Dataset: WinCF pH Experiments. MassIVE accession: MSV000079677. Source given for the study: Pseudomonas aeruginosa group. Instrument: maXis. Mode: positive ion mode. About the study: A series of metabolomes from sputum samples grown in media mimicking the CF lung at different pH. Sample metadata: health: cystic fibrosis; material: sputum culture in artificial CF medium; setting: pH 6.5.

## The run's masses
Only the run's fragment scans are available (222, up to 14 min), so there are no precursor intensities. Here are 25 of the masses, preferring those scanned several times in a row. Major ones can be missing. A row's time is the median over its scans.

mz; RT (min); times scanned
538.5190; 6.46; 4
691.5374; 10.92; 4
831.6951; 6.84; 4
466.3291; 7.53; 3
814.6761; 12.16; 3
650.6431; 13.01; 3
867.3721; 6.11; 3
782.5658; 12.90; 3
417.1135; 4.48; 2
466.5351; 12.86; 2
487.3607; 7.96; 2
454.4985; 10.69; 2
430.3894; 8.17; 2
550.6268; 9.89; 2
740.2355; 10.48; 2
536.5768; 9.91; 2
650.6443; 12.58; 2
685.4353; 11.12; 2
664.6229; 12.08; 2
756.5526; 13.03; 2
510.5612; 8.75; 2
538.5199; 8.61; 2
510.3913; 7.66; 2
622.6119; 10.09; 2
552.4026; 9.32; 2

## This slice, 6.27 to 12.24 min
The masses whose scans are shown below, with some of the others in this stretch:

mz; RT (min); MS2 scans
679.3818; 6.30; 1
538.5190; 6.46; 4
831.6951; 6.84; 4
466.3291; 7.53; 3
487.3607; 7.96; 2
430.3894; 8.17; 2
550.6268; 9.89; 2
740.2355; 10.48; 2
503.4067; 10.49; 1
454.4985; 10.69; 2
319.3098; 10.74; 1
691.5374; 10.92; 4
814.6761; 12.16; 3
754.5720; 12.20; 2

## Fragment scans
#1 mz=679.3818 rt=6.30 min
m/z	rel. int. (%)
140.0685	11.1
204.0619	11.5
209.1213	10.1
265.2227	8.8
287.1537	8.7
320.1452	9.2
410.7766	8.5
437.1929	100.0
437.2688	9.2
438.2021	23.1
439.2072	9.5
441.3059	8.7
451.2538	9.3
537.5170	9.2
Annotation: Tentative composition C38H56NaO9+. Likely class: Steroids and steroid derivatives.
Fragment ions:
  437.2688 C28H37O4+
  441.3059 C21H45O9+

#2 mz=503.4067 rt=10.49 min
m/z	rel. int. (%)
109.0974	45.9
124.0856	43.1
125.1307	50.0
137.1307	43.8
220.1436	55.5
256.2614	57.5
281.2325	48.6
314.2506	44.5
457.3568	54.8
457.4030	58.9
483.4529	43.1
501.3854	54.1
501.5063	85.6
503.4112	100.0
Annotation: Tentative composition C32H55O4+. A better scan would help confirm this. Much of the strong signal is not assigned to this ion.

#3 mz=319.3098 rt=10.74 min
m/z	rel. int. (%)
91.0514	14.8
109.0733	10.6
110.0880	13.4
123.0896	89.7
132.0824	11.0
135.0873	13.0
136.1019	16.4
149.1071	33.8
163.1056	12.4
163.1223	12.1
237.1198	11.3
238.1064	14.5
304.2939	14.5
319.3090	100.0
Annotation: Low-mass fragments fit 163.1223 C10H15N2+, 149.1071 C9H13N2+.

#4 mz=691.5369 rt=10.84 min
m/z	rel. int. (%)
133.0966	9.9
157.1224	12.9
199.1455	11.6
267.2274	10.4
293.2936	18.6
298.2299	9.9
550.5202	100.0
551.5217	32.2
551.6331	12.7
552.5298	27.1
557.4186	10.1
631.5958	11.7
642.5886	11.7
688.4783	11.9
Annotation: Neutral losses: C2H8NO4P to 550.5202. Low-mass fragments fit 133.0966 C5H13N2O2+.

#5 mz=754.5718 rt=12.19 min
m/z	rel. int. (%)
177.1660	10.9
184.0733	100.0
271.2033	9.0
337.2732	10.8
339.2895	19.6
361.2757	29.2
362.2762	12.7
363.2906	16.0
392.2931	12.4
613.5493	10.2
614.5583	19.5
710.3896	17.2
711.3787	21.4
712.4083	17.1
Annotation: Tentative composition C43H81NO7P+.
Fragment ions:
  337.2732 C21H37O3+
  339.2895 C21H39O3+
  363.2906 C23H39O3+

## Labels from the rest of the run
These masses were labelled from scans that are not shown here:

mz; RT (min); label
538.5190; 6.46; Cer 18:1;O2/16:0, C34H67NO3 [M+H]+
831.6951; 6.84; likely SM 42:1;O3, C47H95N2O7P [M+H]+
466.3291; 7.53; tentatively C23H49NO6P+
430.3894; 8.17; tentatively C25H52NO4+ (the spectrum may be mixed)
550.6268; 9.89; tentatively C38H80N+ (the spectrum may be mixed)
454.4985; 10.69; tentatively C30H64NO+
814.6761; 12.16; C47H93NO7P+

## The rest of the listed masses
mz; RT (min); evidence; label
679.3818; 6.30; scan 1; tentatively C38H56NaO9+
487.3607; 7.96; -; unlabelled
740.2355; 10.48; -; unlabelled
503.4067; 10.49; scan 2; tentatively C32H55O4+ (the spectrum may be mixed)
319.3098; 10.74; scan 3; unlabelled
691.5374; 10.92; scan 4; unlabelled
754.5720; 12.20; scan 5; tentatively C43H81NO7P+